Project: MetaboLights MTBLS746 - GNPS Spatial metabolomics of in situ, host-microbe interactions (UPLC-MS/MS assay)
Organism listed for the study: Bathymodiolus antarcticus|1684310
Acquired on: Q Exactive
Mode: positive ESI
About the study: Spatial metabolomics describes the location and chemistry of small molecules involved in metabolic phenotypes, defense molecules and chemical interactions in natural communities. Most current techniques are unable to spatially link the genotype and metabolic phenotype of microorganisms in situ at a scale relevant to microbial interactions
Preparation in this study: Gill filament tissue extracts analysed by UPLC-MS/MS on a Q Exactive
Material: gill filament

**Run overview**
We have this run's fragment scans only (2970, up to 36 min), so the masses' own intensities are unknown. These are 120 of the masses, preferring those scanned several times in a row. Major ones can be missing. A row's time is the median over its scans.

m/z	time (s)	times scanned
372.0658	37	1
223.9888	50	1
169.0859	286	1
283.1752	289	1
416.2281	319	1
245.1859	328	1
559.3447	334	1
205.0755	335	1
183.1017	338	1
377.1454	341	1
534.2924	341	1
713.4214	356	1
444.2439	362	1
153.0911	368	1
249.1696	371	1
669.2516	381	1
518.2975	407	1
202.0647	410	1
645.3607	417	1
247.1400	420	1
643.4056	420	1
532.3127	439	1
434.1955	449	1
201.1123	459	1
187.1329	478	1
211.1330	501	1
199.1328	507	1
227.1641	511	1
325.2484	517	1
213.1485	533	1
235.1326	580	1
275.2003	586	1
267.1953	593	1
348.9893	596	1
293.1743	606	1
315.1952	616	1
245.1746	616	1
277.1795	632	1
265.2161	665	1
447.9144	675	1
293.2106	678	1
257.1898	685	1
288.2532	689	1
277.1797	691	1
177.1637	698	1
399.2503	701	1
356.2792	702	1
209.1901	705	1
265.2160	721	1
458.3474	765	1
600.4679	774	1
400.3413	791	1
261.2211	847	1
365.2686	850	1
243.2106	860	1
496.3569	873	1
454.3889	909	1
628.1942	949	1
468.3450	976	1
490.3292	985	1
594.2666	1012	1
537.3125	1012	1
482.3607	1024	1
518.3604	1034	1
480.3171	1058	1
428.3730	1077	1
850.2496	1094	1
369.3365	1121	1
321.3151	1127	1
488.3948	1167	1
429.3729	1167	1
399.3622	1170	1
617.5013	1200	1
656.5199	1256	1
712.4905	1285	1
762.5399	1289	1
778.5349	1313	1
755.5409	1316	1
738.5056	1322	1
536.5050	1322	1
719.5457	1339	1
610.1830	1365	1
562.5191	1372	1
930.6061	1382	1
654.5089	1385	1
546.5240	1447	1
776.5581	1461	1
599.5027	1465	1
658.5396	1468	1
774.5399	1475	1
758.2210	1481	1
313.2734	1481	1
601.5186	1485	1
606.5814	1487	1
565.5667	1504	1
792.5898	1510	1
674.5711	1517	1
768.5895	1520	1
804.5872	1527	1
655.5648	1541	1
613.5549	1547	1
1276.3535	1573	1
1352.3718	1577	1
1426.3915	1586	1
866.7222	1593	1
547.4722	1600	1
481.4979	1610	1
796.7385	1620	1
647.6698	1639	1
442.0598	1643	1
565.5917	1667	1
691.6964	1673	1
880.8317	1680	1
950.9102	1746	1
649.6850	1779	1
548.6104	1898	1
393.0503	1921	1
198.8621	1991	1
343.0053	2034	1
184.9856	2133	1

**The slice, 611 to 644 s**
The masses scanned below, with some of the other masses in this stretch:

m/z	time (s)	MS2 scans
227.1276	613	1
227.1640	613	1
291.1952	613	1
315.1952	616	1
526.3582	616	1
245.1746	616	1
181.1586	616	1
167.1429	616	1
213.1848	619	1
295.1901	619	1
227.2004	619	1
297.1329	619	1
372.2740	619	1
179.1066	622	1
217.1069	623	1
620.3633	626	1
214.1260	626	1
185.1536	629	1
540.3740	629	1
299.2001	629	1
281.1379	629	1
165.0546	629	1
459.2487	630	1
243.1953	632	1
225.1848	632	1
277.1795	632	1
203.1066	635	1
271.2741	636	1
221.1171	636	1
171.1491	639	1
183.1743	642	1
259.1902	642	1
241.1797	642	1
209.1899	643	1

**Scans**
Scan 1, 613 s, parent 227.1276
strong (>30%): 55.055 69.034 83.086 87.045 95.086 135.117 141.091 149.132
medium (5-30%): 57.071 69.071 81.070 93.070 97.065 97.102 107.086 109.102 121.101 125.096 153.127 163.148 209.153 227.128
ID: Ion formula C12H19O4+; adduct and structure open. May be an in-source fragment.
Annotated peaks: 55.055: C4H7+ | 57.071: C4H9+ | 69.034: C4H5O+ | 69.071: C5H9+ | 81.070: C6H9+ | 83.086: C6H11+ | 87.045: C4H7O2+ | 93.070: C7H9+ | 95.086: C7H11+ | 97.065: C6H9O+ | 97.102: C7H13+ | 107.086: C8H11+ | 109.102: C8H13+ | 121.101: C9H13+ | 125.096: C8H13O+ | 135.117: C10H15+ | 141.091: C8H13O2+ | 149.132: C11H17+ | 153.127: C10H17O+ | 227.128: precursor

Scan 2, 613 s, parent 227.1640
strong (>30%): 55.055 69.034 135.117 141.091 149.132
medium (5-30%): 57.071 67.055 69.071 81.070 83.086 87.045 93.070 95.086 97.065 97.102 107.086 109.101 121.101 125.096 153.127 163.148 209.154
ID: Ion formula C13H23O3+; adduct and structure open.
Annotated peaks: 55.055: C4H7+ | 57.071: C4H9+ | 67.055: C5H7+ | 69.034: C4H5O+ | 69.071: C5H9+ | 81.070: C6H9+ | 83.086: C6H11+ | 87.045: C4H7O2+ | 93.070: C7H9+ | 95.086: C7H11+ | 97.065: C6H9O+ | 97.102: C7H13+ | 107.086: C8H11+ | 109.101: C8H13+ | 121.101: C9H13+ | 125.096: C8H13O+ | 135.117: C10H15+ | 141.091: C8H13O2+ | 149.132: C11H17+ | 153.127: C10H17O+ | 163.148: C12H19+ | 209.154: C13H21O2+

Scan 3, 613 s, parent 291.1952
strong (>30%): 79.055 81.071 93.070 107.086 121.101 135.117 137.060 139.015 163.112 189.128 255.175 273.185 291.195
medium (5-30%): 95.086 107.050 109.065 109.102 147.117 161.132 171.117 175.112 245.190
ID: Ion formula C18H27O3+; adduct and structure open.
Annotated peaks: 79.055: C6H7+ | 81.071: C6H9+ | 93.070: C7H9+ | 95.086: C7H11+ | 107.050: C7H7O+ | 107.086: C8H11+ | 109.065: C7H9O+ | 109.102: C8H13+ | 121.101: C9H13+ | 135.117: C10H15+ | 137.060: C8H9O2+ | 147.117: C11H15+ | 161.132: C12H17+ | 163.112: C11H15O+ | 171.117: C13H15+ | 175.112: C12H15O+ | 189.128: C13H17O+ | 245.190: C17H25O+ | 255.175: C18H23O+ | 273.185: C18H25O2+ | 291.195: precursor

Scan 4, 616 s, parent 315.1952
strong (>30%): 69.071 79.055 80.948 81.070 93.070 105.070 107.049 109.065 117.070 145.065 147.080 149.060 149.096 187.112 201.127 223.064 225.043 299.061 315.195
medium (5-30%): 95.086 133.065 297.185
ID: Ion formula C20H27O3+; adduct and structure open.
Annotated peaks: 69.071: C5H9+ | 79.055: C6H7+ | 81.070: C6H9+ | 93.070: C7H9+ | 95.086: C7H11+ | 105.070: C8H9+ | 107.049: C7H7O+ | 109.065: C7H9O+ | 117.070: C9H9+ | 133.065: C9H9O+ | 145.065: C10H9O+ | 147.080: C10H11O+ | 149.060: C9H9O2+ | 149.096: C10H13O+ | 187.112: C13H15O+ | 201.127: C14H17O+ | 315.195: precursor

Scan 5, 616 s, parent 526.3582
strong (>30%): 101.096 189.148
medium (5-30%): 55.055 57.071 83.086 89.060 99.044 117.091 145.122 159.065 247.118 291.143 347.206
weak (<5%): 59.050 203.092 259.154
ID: Tentatively bis[2-[2-(2-butoxyethoxy)ethoxy]ethyl] pentanedioate, CCCCOCCOCCOCCOC(=O)CCCC(=O)OCCOCCOCCOCCCC or a related isomer (C25H48O10, [M+NH4]+).
Chance of each structure for C25H48O10 [M+NH4]+: bis[2-[2-(2-butoxyethoxy)ethoxy]ethyl] pentanedioate, CCCCOCCOCCOCCOC(=O)CCCC(=O)OCCOCCOCCOCCCC 0.34 | CCCCOCCOCCOCCOC(=O)CCC(CCOCCOCCOCCCC)C(=O)O 0.03 | something else 0.63
Annotated peaks: 55.055: C4H7+ | 57.071: C4H9+ | 83.086: C6H11+ | 89.060: C4H9O2+ | 99.044: C5H7O2+ | 101.096: C6H13O+ | 117.091: C6H13O2+ | 145.122: C8H17O2+ | 159.065: C7H11O4+ | 189.148: C10H21O3+ | 247.118: C11H19O6+ | 259.154: C13H23O5+

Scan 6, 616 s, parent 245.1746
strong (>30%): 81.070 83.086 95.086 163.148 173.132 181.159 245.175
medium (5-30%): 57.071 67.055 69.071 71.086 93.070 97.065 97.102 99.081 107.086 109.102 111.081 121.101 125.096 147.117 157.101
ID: [M+H]+ of Brassylic acid (C13H24O4); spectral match. O=C(O)CCCCCCCCCCCC(=O)O Chain, branch and double-bond positions are not determined. Class: Lipids and lipid-like molecules / Fatty Acyls.
Annotated peaks: 57.071: C4H9+ | 67.055: C5H7+ | 69.071: C5H9+ | 71.086: C5H11+ | 81.070: C6H9+ | 83.086: C6H11+ | 93.070: C7H9+ | 95.086: C7H11+ | 97.065: C6H9O+ | 97.102: C7H13+ | 107.086: C8H11+ | 109.102: C8H13+ | 111.081: C7H11O+ | 121.101: C9H13+ | 125.096: C8H13O+ | 147.117: C11H15+ | 163.148: C12H19+ | 173.132: C13H17+ | 181.159: C12H21O+ | 245.175: precursor

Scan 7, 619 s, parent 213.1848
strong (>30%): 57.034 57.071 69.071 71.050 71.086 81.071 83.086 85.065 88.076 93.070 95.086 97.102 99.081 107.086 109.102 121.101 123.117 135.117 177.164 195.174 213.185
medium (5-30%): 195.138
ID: Ion C13H25O2+, likely [M+H]+ of C13H24O2; structure open.
Chance of each structure for C13H24O2 [M+H]+: CCCCC(=O)CCCCCCC(C)=O (in silico) 0.07 | something else 0.93
Annotated peaks: 57.034: C3H5O+ | 57.071: C4H9+ | 69.071: C5H9+ | 71.050: C4H7O+ | 71.086: C5H11+ | 81.071: C6H9+ | 83.086: C6H11+ | 85.065: C5H9O+ | 93.070: C7H9+ | 95.086: C7H11+ | 97.102: C7H13+ | 99.081: C6H11O+ | 107.086: C8H11+ | 109.102: C8H13+ | 123.117: C9H15+ | 135.117: C10H15+ | 177.164: C13H21+ | 195.174: C13H23O+ | 213.185: precursor

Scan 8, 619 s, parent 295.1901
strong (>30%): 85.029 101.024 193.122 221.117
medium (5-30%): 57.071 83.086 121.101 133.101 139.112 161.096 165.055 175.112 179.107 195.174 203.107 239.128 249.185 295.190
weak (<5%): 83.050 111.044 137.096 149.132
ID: Ion C17H27O4+, likely [M+H]+ of C17H26O4; structure open.
Annotated peaks: 57.071: C4H9+ | 83.086: C6H11+ | 85.029: C4H5O2+ | 101.024: C4H5O3+ | 121.101: C9H13+ | 133.101: C10H13+ | 139.112: C9H15O+ | 161.096: C11H13O+ | 165.055: C9H9O3+ | 175.112: C12H15O+ | 179.107: C11H15O2+ | 193.122: C12H17O2+ | 195.174: C13H23O+ | 221.117: C13H17O3+ | 239.128: C13H19O4+ | 249.185: C16H25O2+ | 295.190: precursor

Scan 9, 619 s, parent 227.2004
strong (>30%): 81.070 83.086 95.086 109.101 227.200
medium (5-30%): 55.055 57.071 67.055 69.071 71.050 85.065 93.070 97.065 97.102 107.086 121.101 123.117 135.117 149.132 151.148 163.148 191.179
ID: Ion C14H27O2+, likely [M+H]+ of C14H26O2; structure open.
Chance of each structure for C14H26O2 [M+H]+: oxacyclopentadecan-8-one, O=C1CCCCCCCOCCCCCC1 0.06 | 14-hydroxytetradec-9-en-2-one, CC(=O)CCCCCCC=CCCCCO 0.05 | tetradeca-5,9-diene-1,14-diol, OCCCCC=CCCC=CCCCCO 0.04 | something else 0.85
Annotated peaks: 55.055: C4H7+ | 57.071: C4H9+ | 67.055: C5H7+ | 69.071: C5H9+ | 71.050: C4H7O+ | 81.070: C6H9+ | 83.086: C6H11+ | 85.065: C5H9O+ | 93.070: C7H9+ | 95.086: C7H11+ | 97.065: C6H9O+ | 97.102: C7H13+ | 107.086: C8H11+ | 109.101: C8H13+ | 121.101: C9H13+ | 123.117: C9H15+ | 149.132: C11H17+ | 151.148: C11H19+ | 163.148: C12H19+ | 191.179: C14H23+ | 227.200: precursor

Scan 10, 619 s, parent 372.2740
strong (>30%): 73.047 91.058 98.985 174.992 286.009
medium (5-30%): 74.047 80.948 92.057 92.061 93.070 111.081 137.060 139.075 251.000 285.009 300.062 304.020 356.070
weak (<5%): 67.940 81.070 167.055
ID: Ion formula C20H38NO5+; adduct and structure open. A better scan would help confirm this. Much of the strong signal is not assigned to this ion.

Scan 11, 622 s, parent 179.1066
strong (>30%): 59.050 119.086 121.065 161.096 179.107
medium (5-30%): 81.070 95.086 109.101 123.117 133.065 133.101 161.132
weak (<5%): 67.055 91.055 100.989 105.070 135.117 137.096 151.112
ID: Ion C11H15O2+, likely [M+H]+ of C11H14O2; structure open.
Annotated peaks: 59.050: C3H7O+ | 81.070: C6H9+ | 91.055: C7H7+ | 95.086: C7H11+ | 109.101: C8H13+ | 119.086: C9H11+ | 121.065: C8H9O+ | 123.117: C9H15+ | 133.065: C9H9O+ | 133.101: C10H13+ | 161.096: C11H13O+ | 179.107: precursor

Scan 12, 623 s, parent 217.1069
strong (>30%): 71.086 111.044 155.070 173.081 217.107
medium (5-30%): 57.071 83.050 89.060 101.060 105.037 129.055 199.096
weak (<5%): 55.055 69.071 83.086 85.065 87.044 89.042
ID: Tentatively Lactone G (AA-DEG), O=C1CCCCC(=O)OCCOCCO1 or a related isomer (C10H16O5, [M+H]+).
Chance of each structure for C10H16O5 [M+H]+: Lactone G (AA-DEG), O=C1CCCCC(=O)OCCOCCO1 0.30 | something else 0.70
Annotated peaks: 57.071: C4H9+ | 71.086: C5H11+ | 83.050: C5H7O+ | 83.086: C6H11+ | 89.060: C4H9O2+ | 101.060: C5H9O2+ | 111.044: C6H7O2+ | 129.055: C6H9O3+ | 155.070: C8H11O3+ | 173.081: C8H13O4+ | 199.096: C10H15O4+ | 217.107: precursor

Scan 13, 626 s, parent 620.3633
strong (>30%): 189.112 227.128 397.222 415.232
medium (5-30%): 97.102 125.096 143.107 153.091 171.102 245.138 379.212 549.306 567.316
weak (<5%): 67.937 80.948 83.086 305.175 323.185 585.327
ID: Ion formula probably C30H54NO12+.
Annotated peaks: 97.102: C7H13+ | 125.096: C8H13O+ | 143.107: C8H15O2+ | 153.091: C9H13O2+ | 171.102: C9H15O3+ | 189.112: C9H17O4+ | 227.128: C12H19O4+ | 245.138: C12H21O5+ | 397.222: C21H33O7+ | 549.306: C30H45O9+ | 567.316: C30H47O10+ | 585.327: C30H49O11+

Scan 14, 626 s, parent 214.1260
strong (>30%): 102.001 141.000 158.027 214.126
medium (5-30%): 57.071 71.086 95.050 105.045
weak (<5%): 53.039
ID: [M+H]+ of C11H19NOS, probably Octhilinone, CCCCCCCCn1sccc1=O. Class: Heteroaromatic compounds.
Chance of each structure for C11H19NOS [M+H]+: Octhilinone, CCCCCCCCn1sccc1=O 0.89 | something else 0.11
Annotated peaks: 53.039: C4H5+ | 57.071: C4H9+ | 71.086: C5H11+ | 95.050: C6H7O+ | 102.001: C3H4NOS+ | 214.126: precursor

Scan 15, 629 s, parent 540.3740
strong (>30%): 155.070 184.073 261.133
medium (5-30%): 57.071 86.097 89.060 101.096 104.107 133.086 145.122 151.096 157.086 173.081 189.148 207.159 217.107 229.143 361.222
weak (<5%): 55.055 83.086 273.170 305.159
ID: Fragments with one fitting formula: 157.086 C8H13O3+, 145.122 C8H17O2+, 133.086 C6H13O3+, 104.107 C5H14NO+, 101.096 C6H13O+, 89.060 C4H9O2+, 86.097 C5H12N+.

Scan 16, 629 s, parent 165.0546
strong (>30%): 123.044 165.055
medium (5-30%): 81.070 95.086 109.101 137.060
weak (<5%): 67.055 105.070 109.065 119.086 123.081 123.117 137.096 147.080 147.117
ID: Ion formula probably C9H9O3+.
Annotated peaks: 67.055: C5H7+ | 81.070: C6H9+ | 109.065: C7H9O+ | 123.044: C7H7O2+ | 137.060: C8H9O2+ | 165.055: precursor

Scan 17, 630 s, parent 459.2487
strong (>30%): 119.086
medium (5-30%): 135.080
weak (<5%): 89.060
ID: Formula candidates: C25H35N2O6+ 0.38. Fragments with one fitting formula: 135.080 C9H11O+, 119.086 C9H11+.

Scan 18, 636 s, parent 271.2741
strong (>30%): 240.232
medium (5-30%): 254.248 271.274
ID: Ion C16H35N2O+, likely [M+H]+ of C16H34N2O; structure open.
Annotated peaks: 240.232: C15H30NO+ | 254.248: C16H32NO+ | 271.274: precursor

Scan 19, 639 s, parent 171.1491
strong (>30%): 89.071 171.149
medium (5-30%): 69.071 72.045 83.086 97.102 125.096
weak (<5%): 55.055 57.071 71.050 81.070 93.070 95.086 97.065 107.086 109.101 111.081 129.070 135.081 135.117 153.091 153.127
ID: Tentatively 3-Cyclohexyl-1,1-dimethylurea, CN(C)C(=O)NC1CCCCC1 or a related isomer (C9H18N2O, [M+H]+).
Chance of each structure for C9H18N2O [M+H]+: 3-Cyclohexyl-1,1-dimethylurea, CN(C)C(=O)NC1CCCCC1 0.30 | something else 0.70
Annotated peaks: 55.055: C4H7+ | 69.071: C5H9+ | 72.045: C3H6NO+ | 81.070: C6H9+ | 83.086: C6H11+ | 89.071: C3H9N2O+ | 93.070: C7H9+ | 95.086: C7H11+ | 97.065: C6H9O+ | 97.102: C7H13+ | 107.086: C8H11+ | 109.101: C8H13+ | 111.081: C7H11O+ | 125.096: C8H13O+ | 171.149: precursor

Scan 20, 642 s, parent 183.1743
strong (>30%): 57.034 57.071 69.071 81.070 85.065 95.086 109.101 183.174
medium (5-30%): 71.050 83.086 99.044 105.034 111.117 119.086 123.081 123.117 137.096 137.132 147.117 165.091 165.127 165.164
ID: Ion C12H23O+, likely [M+H]+ of C12H22O; structure open.
Annotated peaks: 57.034: C3H5O+ | 57.071: C4H9+ | 69.071: C5H9+ | 71.050: C4H7O+ | 81.070: C6H9+ | 83.086: C6H11+ | 85.065: C5H9O+ | 95.086: C7H11+ | 109.101: C8H13+ | 111.117: C8H15+ | 123.117: C9H15+ | 137.132: C10H17+ | 165.164: C12H21+ | 183.174: precursor

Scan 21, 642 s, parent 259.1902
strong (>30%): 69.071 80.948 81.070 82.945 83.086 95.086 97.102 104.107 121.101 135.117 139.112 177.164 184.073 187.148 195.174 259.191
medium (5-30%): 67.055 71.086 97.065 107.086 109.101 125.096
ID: Neutral losses: CH2O2 + H2O to 195.174. Fragments with one fitting formula: 139.112 C9H15O+, 125.096 C8H13O+, 109.101 C8H13+, 97.102 C7H13+, 97.065 C6H9O+, 95.086 C7H11+, 83.086 C6H11+, 81.070 C6H9+, 71.086 C5H11+, 69.071 C5H9+, 67.055 C5H7+.

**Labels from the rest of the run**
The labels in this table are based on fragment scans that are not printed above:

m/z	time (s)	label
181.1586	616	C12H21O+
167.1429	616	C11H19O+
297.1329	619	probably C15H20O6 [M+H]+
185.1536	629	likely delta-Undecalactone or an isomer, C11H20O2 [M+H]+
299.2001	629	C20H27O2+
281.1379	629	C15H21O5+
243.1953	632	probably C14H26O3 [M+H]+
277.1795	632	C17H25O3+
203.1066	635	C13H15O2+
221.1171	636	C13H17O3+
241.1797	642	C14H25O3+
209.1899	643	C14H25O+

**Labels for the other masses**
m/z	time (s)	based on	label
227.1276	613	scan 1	C12H19O4+
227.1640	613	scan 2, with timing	probably [M+H-H2O]+ of the molecule that gives 245.1746 (putatively Brassylic acid or an isomer), usually a lab contaminant
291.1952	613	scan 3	C18H27O3+
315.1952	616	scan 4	C20H27O3+
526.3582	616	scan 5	tentatively bis[2-[2-(2-butoxyethoxy)ethoxy]ethyl] pentanedioate or an isomer, C25H48O10 [M+NH4]+, usually a lab contaminant
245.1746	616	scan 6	putatively Brassylic acid or an isomer, C13H24O4 [M+H]+, usually a lab contaminant
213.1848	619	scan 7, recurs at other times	probably C13H24O2 [M+H]+ (perhaps background, or a peak's tail)
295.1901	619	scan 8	probably C17H26O4 [M+H]+
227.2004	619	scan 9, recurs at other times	probably C14H26O2 [M+H]+ (perhaps background, or a peak's tail)
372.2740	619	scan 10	probably C20H38NO5+ (the spectrum may be mixed)
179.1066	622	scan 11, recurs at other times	probably C11H14O2 [M+H]+ (perhaps background, or a peak's tail)
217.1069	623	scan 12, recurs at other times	tentatively Lactone G (AA-DEG) or an isomer, C10H16O5 [M+H]+, usually a lab contaminant (perhaps background, or a peak's tail)
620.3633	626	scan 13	tentatively C30H54NO12+
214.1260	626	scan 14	likely Octhilinone, C11H19NOS [M+H]+, usually a lab contaminant
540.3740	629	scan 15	unknown
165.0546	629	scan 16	tentatively C9H9O3+
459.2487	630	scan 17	unknown
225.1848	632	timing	probably [M+H-H2O]+ of the molecule that gives 243.1953 (C14H26O3)
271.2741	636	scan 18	probably C16H34N2O [M+H]+
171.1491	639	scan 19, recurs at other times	tentatively 3-Cyclohexyl-1,1-dimethylurea or an isomer, C9H18N2O [M+H]+ (perhaps background, or a peak's tail)
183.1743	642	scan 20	probably C12H22O [M+H]+
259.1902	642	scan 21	unknown

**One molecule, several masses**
- At 616 s, 2 masses probably come from one molecule, putatively Brassylic acid or an isomer (C13H24O4), usually a lab contaminant: 245.1746 [M+H]+ and 227.1640 [M+H-H2O]+.
- At 632 s, 2 masses probably come from one molecule, C14H26O3: 243.1953 [M+H]+ and 225.1848 [M+H-H2O]+.